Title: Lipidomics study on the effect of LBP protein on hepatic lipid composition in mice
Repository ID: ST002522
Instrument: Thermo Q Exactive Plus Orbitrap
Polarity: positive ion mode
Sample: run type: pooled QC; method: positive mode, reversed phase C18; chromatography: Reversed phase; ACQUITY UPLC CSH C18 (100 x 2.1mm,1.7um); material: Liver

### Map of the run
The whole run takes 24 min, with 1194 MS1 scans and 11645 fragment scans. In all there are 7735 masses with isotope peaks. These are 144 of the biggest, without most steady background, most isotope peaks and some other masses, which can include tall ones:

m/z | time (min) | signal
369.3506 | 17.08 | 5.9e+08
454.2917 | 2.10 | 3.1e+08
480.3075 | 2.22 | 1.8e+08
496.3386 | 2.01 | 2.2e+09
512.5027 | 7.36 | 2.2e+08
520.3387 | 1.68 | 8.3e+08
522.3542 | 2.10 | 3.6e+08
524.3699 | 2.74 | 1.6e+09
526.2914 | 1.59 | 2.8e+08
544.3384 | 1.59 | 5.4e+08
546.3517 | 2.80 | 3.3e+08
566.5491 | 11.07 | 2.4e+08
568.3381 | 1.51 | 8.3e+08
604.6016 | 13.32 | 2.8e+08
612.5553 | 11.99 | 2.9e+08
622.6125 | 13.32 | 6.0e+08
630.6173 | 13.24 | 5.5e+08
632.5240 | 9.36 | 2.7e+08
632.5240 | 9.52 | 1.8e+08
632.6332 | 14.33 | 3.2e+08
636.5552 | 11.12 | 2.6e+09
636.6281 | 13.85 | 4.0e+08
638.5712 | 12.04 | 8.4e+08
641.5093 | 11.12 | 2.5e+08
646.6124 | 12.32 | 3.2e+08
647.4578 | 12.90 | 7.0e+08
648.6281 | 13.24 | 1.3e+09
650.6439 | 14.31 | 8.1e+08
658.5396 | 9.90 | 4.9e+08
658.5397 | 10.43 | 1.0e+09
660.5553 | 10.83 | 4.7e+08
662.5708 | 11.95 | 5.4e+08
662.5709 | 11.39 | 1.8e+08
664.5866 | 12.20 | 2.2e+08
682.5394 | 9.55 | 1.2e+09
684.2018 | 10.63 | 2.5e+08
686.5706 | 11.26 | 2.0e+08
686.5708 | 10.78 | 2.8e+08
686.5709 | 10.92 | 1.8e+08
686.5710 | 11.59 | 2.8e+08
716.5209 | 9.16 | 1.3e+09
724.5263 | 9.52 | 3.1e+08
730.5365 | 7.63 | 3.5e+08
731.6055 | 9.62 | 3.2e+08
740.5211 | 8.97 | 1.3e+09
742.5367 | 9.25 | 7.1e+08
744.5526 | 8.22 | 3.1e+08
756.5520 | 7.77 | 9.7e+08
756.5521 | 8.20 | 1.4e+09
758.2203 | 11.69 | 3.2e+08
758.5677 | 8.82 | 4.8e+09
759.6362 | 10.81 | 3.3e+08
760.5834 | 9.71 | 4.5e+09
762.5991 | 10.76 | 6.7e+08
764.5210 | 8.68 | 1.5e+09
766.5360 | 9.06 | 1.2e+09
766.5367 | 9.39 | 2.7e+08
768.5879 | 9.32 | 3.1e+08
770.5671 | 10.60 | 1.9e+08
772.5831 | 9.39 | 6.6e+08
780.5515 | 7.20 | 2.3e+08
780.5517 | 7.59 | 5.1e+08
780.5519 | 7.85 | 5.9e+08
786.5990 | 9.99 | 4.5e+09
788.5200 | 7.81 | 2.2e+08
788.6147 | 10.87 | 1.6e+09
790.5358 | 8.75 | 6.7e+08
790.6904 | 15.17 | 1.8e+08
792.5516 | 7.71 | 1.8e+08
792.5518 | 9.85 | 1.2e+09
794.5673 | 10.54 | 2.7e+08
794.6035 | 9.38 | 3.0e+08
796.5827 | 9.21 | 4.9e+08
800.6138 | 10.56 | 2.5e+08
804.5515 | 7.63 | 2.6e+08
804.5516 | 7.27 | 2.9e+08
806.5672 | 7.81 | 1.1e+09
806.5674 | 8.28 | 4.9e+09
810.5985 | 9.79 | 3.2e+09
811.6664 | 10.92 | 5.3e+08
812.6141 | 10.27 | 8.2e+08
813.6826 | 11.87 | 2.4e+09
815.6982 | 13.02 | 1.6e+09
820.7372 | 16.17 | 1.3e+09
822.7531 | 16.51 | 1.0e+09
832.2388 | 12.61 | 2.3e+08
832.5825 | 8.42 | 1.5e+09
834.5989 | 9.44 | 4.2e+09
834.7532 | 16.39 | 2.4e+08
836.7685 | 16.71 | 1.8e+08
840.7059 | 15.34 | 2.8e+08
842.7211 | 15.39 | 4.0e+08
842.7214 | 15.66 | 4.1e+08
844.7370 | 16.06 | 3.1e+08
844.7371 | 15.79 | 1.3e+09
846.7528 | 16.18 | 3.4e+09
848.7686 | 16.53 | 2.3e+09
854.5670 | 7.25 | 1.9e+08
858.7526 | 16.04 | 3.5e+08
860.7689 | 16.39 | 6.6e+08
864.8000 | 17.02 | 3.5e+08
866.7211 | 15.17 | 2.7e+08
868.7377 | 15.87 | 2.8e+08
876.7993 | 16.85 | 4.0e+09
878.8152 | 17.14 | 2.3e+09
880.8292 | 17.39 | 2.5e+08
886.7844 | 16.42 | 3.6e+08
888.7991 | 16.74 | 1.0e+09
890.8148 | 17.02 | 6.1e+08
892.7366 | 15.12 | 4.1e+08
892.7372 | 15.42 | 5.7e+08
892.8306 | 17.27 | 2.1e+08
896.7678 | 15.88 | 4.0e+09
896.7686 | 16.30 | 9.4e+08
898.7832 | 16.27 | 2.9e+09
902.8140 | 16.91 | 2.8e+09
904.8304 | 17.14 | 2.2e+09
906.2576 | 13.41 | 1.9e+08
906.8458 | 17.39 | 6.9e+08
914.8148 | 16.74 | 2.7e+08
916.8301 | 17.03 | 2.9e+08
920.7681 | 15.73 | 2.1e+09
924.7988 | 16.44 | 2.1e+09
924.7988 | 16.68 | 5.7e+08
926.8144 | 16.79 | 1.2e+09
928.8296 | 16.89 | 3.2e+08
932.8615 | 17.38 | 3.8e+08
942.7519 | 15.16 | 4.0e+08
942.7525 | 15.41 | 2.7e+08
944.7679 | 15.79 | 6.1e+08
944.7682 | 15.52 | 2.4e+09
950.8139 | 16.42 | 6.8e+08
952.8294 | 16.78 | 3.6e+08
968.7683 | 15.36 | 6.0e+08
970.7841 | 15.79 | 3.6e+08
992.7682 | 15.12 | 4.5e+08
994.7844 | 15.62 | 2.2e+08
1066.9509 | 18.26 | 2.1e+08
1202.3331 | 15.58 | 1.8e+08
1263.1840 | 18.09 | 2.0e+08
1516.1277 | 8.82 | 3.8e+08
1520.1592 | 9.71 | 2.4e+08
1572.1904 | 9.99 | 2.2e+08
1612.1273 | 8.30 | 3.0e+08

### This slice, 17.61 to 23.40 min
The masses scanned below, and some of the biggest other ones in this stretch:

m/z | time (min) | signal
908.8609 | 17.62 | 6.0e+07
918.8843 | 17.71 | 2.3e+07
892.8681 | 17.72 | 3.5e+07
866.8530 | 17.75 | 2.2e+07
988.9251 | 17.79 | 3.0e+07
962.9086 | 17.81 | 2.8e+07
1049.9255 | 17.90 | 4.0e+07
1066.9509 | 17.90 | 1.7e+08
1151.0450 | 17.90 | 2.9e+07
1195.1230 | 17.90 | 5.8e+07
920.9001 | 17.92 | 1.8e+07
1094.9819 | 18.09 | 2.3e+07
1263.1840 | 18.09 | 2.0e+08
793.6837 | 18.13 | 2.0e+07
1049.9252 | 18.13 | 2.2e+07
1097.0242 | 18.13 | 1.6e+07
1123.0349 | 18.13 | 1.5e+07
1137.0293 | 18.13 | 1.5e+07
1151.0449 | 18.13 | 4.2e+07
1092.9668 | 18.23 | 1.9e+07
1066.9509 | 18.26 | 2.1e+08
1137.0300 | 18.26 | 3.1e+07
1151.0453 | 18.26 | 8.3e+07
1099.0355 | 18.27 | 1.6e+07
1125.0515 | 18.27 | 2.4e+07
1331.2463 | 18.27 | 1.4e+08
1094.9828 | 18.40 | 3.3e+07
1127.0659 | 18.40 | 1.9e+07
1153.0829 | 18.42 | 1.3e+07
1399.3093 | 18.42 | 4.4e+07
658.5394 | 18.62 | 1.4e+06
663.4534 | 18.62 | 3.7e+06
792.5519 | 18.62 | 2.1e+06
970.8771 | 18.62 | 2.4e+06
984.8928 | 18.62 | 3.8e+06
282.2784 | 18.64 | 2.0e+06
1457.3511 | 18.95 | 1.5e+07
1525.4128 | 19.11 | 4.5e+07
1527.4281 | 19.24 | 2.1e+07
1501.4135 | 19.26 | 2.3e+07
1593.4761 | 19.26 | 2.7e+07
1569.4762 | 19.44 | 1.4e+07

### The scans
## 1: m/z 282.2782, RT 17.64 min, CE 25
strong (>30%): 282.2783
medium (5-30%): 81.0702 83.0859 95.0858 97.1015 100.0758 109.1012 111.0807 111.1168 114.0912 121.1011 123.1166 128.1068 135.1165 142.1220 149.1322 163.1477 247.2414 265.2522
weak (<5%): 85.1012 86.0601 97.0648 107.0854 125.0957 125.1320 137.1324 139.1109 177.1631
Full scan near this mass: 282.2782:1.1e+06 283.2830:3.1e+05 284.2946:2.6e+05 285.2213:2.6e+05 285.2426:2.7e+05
A weak lead: FA 18:1 amide, C18H35NO, [M+H]+. Confidence 0.63.
Peaks:
- m/z 81.0702 C6H9+
- m/z 83.0859 C6H11+
- m/z 85.1012 C6H13+
- m/z 86.0601 C4H8NO+
- m/z 95.0858 C7H11+
- m/z 97.0648 C6H9O+
- m/z 97.1015 C7H13+
- m/z 100.0758 C5H10NO+
- m/z 107.0854 C8H11+
- m/z 109.1012 C8H13+
- m/z 111.0807 C7H11O+
- m/z 111.1168 C8H15+
- m/z 114.0912 C6H12NO+
- m/z 121.1011 C9H13+
- m/z 123.1166 C9H15+
- m/z 125.0957 C8H13O+
- m/z 125.1320 C9H17+
- m/z 128.1068 C7H14NO+
- m/z 135.1165 C10H15+
- m/z 137.1324 C10H17+
- m/z 142.1220 C8H16NO+
- m/z 149.1322 C11H17+
- m/z 247.2414 C18H31+ (loss of H2O + NH3)
- m/z 265.2522 C18H33O+ (loss of NH3)
- m/z 282.2783 precursor

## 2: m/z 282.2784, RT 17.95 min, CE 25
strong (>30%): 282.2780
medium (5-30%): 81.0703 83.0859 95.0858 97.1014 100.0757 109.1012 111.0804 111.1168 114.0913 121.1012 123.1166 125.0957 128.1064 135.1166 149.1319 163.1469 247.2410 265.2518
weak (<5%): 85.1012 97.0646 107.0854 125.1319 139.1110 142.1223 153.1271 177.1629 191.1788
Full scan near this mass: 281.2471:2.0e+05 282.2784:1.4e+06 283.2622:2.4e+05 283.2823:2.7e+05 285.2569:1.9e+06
The ion is C18H36NO+. Confidence 1.00. Likely class: Fatty Acyls.
Peaks:
- m/z 81.0703 C6H9+
- m/z 83.0859 C6H11+
- m/z 85.1012 C6H13+
- m/z 95.0858 C7H11+
- m/z 97.0646 C6H9O+
- m/z 97.1014 C7H13+
- m/z 100.0757 C5H10NO+
- m/z 107.0854 C8H11+
- m/z 109.1012 C8H13+
- m/z 111.0804 C7H11O+
- m/z 111.1168 C8H15+
- m/z 114.0913 C6H12NO+
- m/z 121.1012 C9H13+
- m/z 123.1166 C9H15+
- m/z 125.0957 C8H13O+
- m/z 125.1319 C9H17+
- m/z 128.1064 C7H14NO+
- m/z 135.1166 C10H15+
- m/z 139.1110 C9H15O+
- m/z 142.1223 C8H16NO+
- m/z 149.1319 C11H17+
- m/z 153.1271 C10H17O+
- m/z 282.2780 precursor

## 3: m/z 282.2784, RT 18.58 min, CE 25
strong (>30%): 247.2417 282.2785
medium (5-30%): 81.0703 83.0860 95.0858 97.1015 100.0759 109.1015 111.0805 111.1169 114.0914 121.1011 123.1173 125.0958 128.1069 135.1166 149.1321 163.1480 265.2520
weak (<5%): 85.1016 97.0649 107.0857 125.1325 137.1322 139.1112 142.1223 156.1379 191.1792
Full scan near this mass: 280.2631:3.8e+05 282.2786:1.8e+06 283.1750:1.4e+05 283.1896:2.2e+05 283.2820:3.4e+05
A weak lead: FA 18:1 amide, C18H35NO, [M+H]+. Confidence 0.52.
Peaks:
- m/z 81.0703 C6H9+
- m/z 83.0860 C6H11+
- m/z 85.1016 C6H13+
- m/z 95.0858 C7H11+
- m/z 97.0649 C6H9O+
- m/z 97.1015 C7H13+
- m/z 100.0759 C5H10NO+
- m/z 107.0857 C8H11+
- m/z 109.1015 C8H13+
- m/z 111.0805 C7H11O+
- m/z 111.1169 C8H15+
- m/z 114.0914 C6H12NO+
- m/z 121.1011 C9H13+
- m/z 123.1173 C9H15+
- m/z 125.0958 C8H13O+
- m/z 125.1325 C9H17+
- m/z 128.1069 C7H14NO+
- m/z 135.1166 C10H15+
- m/z 137.1322 C10H17+
- m/z 139.1112 C9H15O+
- m/z 142.1223 C8H16NO+
- m/z 149.1321 C11H17+
- m/z 156.1379 C9H18NO+
- m/z 247.2417 C18H31+ (loss of H2O + NH3)
- m/z 265.2520 C18H33O+ (loss of NH3)
- m/z 282.2785 precursor

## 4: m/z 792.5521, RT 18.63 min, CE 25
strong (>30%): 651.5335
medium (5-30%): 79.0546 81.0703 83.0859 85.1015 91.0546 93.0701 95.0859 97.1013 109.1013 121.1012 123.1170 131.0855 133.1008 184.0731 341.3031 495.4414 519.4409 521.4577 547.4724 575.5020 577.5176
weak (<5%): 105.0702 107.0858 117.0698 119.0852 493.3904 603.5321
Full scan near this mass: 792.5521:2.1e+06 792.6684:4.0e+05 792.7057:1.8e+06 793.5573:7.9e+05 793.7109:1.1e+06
The ion is C45H79NO8P+. Confidence 0.99. Likely class: Glycerophospholipids. The spectrum may be mixed.
Peaks:
- m/z 79.0546 C6H7+
- m/z 81.0703 C6H9+
- m/z 83.0859 C6H11+
- m/z 85.1015 C6H13+
- m/z 91.0546 C7H7+
- m/z 93.0701 C7H9+
- m/z 95.0859 C7H11+
- m/z 97.1013 C7H13+
- m/z 105.0702 C8H9+
- m/z 107.0858 C8H11+
- m/z 109.1013 C8H13+
- m/z 117.0698 C9H9+
- m/z 119.0852 C9H11+
- m/z 121.1012 C9H13+
- m/z 123.1170 C9H15+
- m/z 131.0855 C10H11+
- m/z 133.1008 C10H13+
- m/z 184.0731 C5H15NO4P+
- m/z 493.3904 C30H53O5+
- m/z 495.4414 C31H59O4+
- m/z 519.4409 C33H59O4+
- m/z 521.4577 C33H61O4+
- m/z 547.4724 C35H63O4+
- m/z 575.5020 C37H67O4+
- m/z 577.5176 C37H69O4+

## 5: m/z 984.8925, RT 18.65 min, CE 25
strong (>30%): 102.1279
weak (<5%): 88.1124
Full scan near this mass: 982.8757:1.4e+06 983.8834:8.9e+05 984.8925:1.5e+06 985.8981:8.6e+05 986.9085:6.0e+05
Best ion formula, uncertain: C63H118NO6+. Confidence 0.86.

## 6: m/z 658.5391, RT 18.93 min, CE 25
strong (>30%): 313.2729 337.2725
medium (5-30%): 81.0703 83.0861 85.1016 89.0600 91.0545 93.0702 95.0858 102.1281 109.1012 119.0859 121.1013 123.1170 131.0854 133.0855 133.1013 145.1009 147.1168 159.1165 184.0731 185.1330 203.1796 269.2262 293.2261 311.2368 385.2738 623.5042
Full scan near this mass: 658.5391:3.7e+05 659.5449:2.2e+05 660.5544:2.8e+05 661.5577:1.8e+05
C41H72NO5+; most likely C41H68O5 as [M+NH4]+. No structure assigned. Confidence 0.94. Likely class: Glycerolipids.
Peaks:
- m/z 81.0703 C6H9+
- m/z 83.0861 C6H11+
- m/z 85.1016 C6H13+
- m/z 91.0545 C7H7+
- m/z 93.0702 C7H9+
- m/z 95.0858 C7H11+
- m/z 109.1012 C8H13+
- m/z 119.0859 C9H11+
- m/z 121.1013 C9H13+
- m/z 123.1170 C9H15+
- m/z 131.0854 C10H11+
- m/z 133.1013 C10H13+
- m/z 145.1009 C11H13+
- m/z 147.1168 C11H15+
- m/z 159.1165 C12H15+
- m/z 185.1330 C14H17+
- m/z 203.1796 C15H23+
- m/z 269.2262 C20H29+
- m/z 293.2261 C22H29+
- m/z 311.2368 C22H31O+
- m/z 313.2729 C19H37O3+
- m/z 385.2738 C25H37O3+
- m/z 623.5042 C41H67O4+ (loss of H2O + NH3)

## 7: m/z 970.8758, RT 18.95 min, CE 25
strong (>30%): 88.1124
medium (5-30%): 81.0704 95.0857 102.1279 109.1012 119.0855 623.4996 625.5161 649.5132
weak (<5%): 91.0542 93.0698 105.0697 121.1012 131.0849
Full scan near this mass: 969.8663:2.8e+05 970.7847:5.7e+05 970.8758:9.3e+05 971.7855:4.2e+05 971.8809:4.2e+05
The ion is C60H117NNaO6+. Another ion of the same compound would help confirm this. Confidence 0.94.
Peaks:
- m/z 81.0704 C6H9+
- m/z 88.1124 C5H14N+
- m/z 91.0542 C7H7+
- m/z 93.0698 C7H9+
- m/z 95.0857 C7H11+
- m/z 102.1279 C6H16N+
- m/z 105.0697 C8H9+
- m/z 109.1012 C8H13+
- m/z 119.0855 C9H11+
- m/z 121.1012 C9H13+
- m/z 131.0849 C10H11+

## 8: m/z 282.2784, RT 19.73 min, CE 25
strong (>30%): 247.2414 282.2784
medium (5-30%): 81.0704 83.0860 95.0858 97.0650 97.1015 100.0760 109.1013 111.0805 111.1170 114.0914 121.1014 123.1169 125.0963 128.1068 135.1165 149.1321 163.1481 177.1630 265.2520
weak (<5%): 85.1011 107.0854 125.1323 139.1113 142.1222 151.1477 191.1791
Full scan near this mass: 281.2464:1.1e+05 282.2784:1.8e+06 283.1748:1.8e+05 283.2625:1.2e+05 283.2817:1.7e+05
A weak lead: FA 18:1 amide, C18H35NO, [M+H]+. Confidence 0.64.
Peaks:
- m/z 81.0704 C6H9+
- m/z 83.0860 C6H11+
- m/z 85.1011 C6H13+
- m/z 95.0858 C7H11+
- m/z 97.0650 C6H9O+
- m/z 97.1015 C7H13+
- m/z 100.0760 C5H10NO+
- m/z 107.0854 C8H11+
- m/z 109.1013 C8H13+
- m/z 111.0805 C7H11O+
- m/z 111.1170 C8H15+
- m/z 114.0914 C6H12NO+
- m/z 121.1014 C9H13+
- m/z 123.1169 C9H15+
- m/z 125.0963 C8H13O+
- m/z 125.1323 C9H17+
- m/z 128.1068 C7H14NO+
- m/z 135.1165 C10H15+
- m/z 139.1113 C9H15O+
- m/z 142.1222 C8H16NO+
- m/z 149.1321 C11H17+
- m/z 151.1477 C11H19+
- m/z 247.2414 C18H31+ (loss of H2O + NH3)
- m/z 265.2520 C18H33O+ (loss of NH3)
- m/z 282.2784 precursor

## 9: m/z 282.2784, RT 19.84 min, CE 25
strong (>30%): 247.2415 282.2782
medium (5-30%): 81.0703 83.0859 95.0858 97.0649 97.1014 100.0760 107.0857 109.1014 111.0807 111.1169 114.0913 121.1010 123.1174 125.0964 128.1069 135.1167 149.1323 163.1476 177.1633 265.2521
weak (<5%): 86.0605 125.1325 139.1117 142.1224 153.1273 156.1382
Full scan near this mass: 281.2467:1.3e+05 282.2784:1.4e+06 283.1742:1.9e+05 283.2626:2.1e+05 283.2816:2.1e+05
A weak lead: FA 18:1 amide, C18H35NO, [M+H]+. Confidence 0.63.
Peaks:
- m/z 81.0703 C6H9+
- m/z 83.0859 C6H11+
- m/z 86.0605 C4H8NO+
- m/z 95.0858 C7H11+
- m/z 97.0649 C6H9O+
- m/z 97.1014 C7H13+
- m/z 100.0760 C5H10NO+
- m/z 107.0857 C8H11+
- m/z 109.1014 C8H13+
- m/z 111.0807 C7H11O+
- m/z 111.1169 C8H15+
- m/z 114.0913 C6H12NO+
- m/z 121.1010 C9H13+
- m/z 123.1174 C9H15+
- m/z 125.0964 C8H13O+
- m/z 125.1325 C9H17+
- m/z 128.1069 C7H14NO+
- m/z 135.1167 C10H15+
- m/z 139.1117 C9H15O+
- m/z 142.1224 C8H16NO+
- m/z 149.1323 C11H17+
- m/z 153.1273 C10H17O+
- m/z 156.1382 C9H18NO+
- m/z 247.2415 C18H31+ (loss of H2O + NH3)
- m/z 265.2521 C18H33O+ (loss of NH3)
- m/z 282.2782 precursor

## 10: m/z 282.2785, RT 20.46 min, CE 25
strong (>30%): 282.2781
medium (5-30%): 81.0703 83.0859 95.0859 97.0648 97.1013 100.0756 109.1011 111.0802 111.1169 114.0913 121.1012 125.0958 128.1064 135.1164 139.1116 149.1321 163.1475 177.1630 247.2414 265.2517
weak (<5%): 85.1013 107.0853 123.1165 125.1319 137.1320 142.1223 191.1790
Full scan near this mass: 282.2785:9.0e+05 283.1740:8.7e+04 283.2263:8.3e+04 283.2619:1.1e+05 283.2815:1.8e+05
A weak lead: FA 18:1 amide, C18H35NO, [M+H]+. Confidence 0.63.
Peaks:
- m/z 81.0703 C6H9+
- m/z 83.0859 C6H11+
- m/z 85.1013 C6H13+
- m/z 95.0859 C7H11+
- m/z 97.0648 C6H9O+
- m/z 97.1013 C7H13+
- m/z 100.0756 C5H10NO+
- m/z 107.0853 C8H11+
- m/z 109.1011 C8H13+
- m/z 111.0802 C7H11O+
- m/z 111.1169 C8H15+
- m/z 114.0913 C6H12NO+
- m/z 121.1012 C9H13+
- m/z 123.1165 C9H15+
- m/z 125.0958 C8H13O+
- m/z 125.1319 C9H17+
- m/z 128.1064 C7H14NO+
- m/z 135.1164 C10H15+
- m/z 137.1320 C10H17+
- m/z 139.1116 C9H15O+
- m/z 142.1223 C8H16NO+
- m/z 149.1321 C11H17+
- m/z 247.2414 C18H31+ (loss of H2O + NH3)
- m/z 282.2781 precursor

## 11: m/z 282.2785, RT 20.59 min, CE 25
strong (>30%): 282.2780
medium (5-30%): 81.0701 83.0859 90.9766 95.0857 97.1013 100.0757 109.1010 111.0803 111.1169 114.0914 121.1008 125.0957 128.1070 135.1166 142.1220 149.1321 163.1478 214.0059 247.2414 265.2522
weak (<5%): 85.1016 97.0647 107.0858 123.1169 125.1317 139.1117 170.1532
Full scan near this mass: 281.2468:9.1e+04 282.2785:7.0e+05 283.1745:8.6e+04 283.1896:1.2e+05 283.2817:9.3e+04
A weak lead: FA 18:1 amide, C18H35NO, [M+H]+. Confidence 0.63.
Peaks:
- m/z 81.0701 C6H9+
- m/z 83.0859 C6H11+
- m/z 85.1016 C6H13+
- m/z 95.0857 C7H11+
- m/z 97.0647 C6H9O+
- m/z 97.1013 C7H13+
- m/z 100.0757 C5H10NO+
- m/z 107.0858 C8H11+
- m/z 109.1010 C8H13+
- m/z 111.0803 C7H11O+
- m/z 111.1169 C8H15+
- m/z 114.0914 C6H12NO+
- m/z 121.1008 C9H13+
- m/z 123.1169 C9H15+
- m/z 125.0957 C8H13O+
- m/z 125.1317 C9H17+
- m/z 128.1070 C7H14NO+
- m/z 135.1166 C10H15+
- m/z 139.1117 C9H15O+
- m/z 142.1220 C8H16NO+
- m/z 149.1321 C11H17+
- m/z 170.1532 C10H20NO+
- m/z 247.2414 C18H31+ (loss of H2O + NH3)
- m/z 265.2522 C18H33O+ (loss of NH3)
- m/z 282.2780 precursor

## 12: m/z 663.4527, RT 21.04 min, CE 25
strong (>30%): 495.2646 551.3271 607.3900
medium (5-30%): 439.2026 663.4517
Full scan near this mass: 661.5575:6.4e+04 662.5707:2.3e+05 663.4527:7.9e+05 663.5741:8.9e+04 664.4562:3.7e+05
C42H63O4P, seen as [M+H]+. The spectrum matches Tris(2,4-di-tert-butylphenyl)phosphate, CC(C)(C)c1ccc(OP(=O)(Oc2ccc(C(C)(C)C)cc2C(C)(C)C)Oc2ccc(C(C)(C)C)cc2C(C)(C)C)c(C(C)(C)C)c1 (MSI level 2). Regioisomers cannot be ruled out by MS2. Compound class: Organic acids and derivatives / Organic phosphoric acids and derivatives.
Peaks:
- m/z 439.2026 C26H32O4P+
- m/z 495.2646 C30H40O4P+
- m/z 551.3271 C34H48O4P+
- m/z 607.3900 C38H56O4P+ (loss of C4H8)
- m/z 663.4517 precursor

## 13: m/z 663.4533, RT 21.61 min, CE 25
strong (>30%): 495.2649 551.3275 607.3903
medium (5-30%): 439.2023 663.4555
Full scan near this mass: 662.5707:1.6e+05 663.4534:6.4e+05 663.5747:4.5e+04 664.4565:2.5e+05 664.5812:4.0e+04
[M+H]+, C42H63O4P, CC(C)(C)c1ccc(OP(=O)(Oc2ccc(C(C)(C)C)cc2C(C)(C)C)Oc2ccc(C(C)(C)C)cc2C(C)(C)C)c(C(C)(C)C)c1, Tris(2,4-di-tert-butylphenyl)phosphate [level 2] Regioisomers cannot be ruled out by MS2.
Peaks:
- m/z 439.2023 C26H32O4P+
- m/z 495.2649 C30H40O4P+
- m/z 551.3275 C34H48O4P+
- m/z 607.3903 C38H56O4P+ (loss of C4H8)
- m/z 663.4555 precursor

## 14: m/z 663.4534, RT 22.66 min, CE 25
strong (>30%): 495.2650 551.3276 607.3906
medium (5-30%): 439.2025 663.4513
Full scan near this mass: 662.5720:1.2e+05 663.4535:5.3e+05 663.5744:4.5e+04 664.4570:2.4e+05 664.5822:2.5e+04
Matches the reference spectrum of Tris(2,4-di-tert-butylphenyl)phosphate. Formula C42H63O4P, ion [M+H]+, structure CC(C)(C)c1ccc(OP(=O)(Oc2ccc(C(C)(C)C)cc2C(C)(C)C)Oc2ccc(C(C)(C)C)cc2C(C)(C)C)c(C(C)(C)C)c1. Stereochemistry is not determined.
Peaks:
- m/z 439.2025 C26H32O4P+
- m/z 495.2650 C30H40O4P+
- m/z 551.3276 C34H48O4P+
- m/z 607.3906 C38H56O4P+ (loss of C4H8)
- m/z 663.4513 precursor

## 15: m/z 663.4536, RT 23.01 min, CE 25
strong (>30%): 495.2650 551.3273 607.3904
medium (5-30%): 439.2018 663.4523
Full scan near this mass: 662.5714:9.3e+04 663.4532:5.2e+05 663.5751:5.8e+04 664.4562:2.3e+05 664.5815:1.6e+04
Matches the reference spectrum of Tris(2,4-di-tert-butylphenyl)phosphate. Formula C42H63O4P, ion [M+H]+, structure CC(C)(C)c1ccc(OP(=O)(Oc2ccc(C(C)(C)C)cc2C(C)(C)C)Oc2ccc(C(C)(C)C)cc2C(C)(C)C)c(C(C)(C)C)c1. No standard was run, so an isomer is possible. Belongs to Organic acids and derivatives > Organic phosphoric acids and derivatives.
Peaks:
- m/z 495.2650 C30H40O4P+
- m/z 551.3273 C34H48O4P+
- m/z 607.3904 C38H56O4P+ (loss of C4H8)
- m/z 663.4523 precursor

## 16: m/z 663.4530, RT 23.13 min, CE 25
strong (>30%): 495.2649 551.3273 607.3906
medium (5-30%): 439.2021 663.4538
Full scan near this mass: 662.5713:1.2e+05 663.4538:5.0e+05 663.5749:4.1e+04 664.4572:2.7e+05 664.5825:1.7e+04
Neutral formula C42H63O4P ([M+H]+); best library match Tris(2,4-di-tert-butylphenyl)phosphate, SMILES CC(C)(C)c1ccc(OP(=O)(Oc2ccc(C(C)(C)C)cc2C(C)(C)C)Oc2ccc(C(C)(C)C)cc2C(C)(C)C)c(C(C)(C)C)c1.
Peaks:
- m/z 439.2021 C26H32O4P+
- m/z 495.2649 C30H40O4P+
- m/z 551.3273 C34H48O4P+
- m/z 607.3906 C38H56O4P+ (loss of C4H8)
- m/z 663.4538 precursor

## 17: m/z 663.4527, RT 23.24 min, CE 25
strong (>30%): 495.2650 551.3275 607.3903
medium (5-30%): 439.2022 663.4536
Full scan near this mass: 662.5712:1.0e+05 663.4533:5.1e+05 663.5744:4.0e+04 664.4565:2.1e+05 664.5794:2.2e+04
Neutral formula C42H63O4P ([M+H]+); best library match Tris(2,4-di-tert-butylphenyl)phosphate, SMILES c1cc(C(C)(C)C)cc(C(C)(C)C)c1OP(=O)(Oc1ccc(C(C)(C)C)cc1C(C)(C)C)Oc1ccc(C(C)(C)C)cc1C(C)(C)C. Regioisomers cannot be ruled out by MS2. Class: Organic acids and derivatives / Organic phosphoric acids and derivatives.
Peaks:
- m/z 439.2022 C26H32O4P+
- m/z 495.2650 C30H40O4P+
- m/z 551.3275 C34H48O4P+
- m/z 607.3903 C38H56O4P+ (loss of C4H8)
- m/z 663.4536 precursor

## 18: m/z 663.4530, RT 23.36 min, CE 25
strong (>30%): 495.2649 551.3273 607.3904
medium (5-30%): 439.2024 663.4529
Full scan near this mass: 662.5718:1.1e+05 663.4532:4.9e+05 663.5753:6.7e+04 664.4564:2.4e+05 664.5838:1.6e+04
C42H63O4P, seen as [M+H]+. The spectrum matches Tris(2,4-di-tert-butylphenyl)phosphate, CC(C)(C)c1ccc(OP(=O)(Oc2ccc(C(C)(C)C)cc2C(C)(C)C)Oc2ccc(C(C)(C)C)cc2C(C)(C)C)c(C(C)(C)C)c1 (MSI level 2).
Peaks:
- m/z 439.2024 C26H32O4P+
- m/z 495.2649 C30H40O4P+
- m/z 551.3273 C34H48O4P+
- m/z 607.3904 C38H56O4P+ (loss of C4H8)
- m/z 663.4529 precursor

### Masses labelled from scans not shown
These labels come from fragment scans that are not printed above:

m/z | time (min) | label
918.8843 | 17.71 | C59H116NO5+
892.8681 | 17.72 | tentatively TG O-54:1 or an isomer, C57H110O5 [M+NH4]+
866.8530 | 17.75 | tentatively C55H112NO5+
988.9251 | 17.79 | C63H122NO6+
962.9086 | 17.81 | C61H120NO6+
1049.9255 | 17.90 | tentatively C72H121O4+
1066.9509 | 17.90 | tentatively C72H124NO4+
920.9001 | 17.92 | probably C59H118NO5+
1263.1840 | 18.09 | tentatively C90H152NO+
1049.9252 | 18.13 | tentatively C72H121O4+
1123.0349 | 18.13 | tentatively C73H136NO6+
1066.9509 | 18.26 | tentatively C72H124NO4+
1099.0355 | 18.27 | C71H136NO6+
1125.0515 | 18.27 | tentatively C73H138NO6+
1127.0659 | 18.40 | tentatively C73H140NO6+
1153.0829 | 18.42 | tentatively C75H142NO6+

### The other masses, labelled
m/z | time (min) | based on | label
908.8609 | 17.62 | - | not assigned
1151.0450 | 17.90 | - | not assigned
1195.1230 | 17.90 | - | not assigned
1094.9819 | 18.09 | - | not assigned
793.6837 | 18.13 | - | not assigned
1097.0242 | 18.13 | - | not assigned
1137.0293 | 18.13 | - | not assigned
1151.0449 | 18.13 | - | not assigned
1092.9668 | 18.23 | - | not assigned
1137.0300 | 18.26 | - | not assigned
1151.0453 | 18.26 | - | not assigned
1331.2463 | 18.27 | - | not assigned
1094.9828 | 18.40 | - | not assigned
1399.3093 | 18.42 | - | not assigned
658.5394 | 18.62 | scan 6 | probably C41H68O5 [M+NH4]+
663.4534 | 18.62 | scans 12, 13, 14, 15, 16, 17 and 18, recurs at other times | putatively Tris(2,4-di-tert-butylphenyl)phosphate, C42H63O4P [M+H]+, usually a lab contaminant (perhaps background, or a peak's tail)
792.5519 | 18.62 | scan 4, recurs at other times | C45H79NO8P+ (the spectrum may be mixed) (perhaps background, or a peak's tail)
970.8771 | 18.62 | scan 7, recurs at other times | probably C60H117NNaO6+ (perhaps background, or a peak's tail)
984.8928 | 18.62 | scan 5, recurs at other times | tentatively C63H118NO6+ (perhaps background, or a peak's tail)
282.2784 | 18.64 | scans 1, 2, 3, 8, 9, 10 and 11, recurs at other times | tentatively FA 18:1 amide, C18H35NO [M+H]+, usually a lab contaminant (perhaps background, or a peak's tail)
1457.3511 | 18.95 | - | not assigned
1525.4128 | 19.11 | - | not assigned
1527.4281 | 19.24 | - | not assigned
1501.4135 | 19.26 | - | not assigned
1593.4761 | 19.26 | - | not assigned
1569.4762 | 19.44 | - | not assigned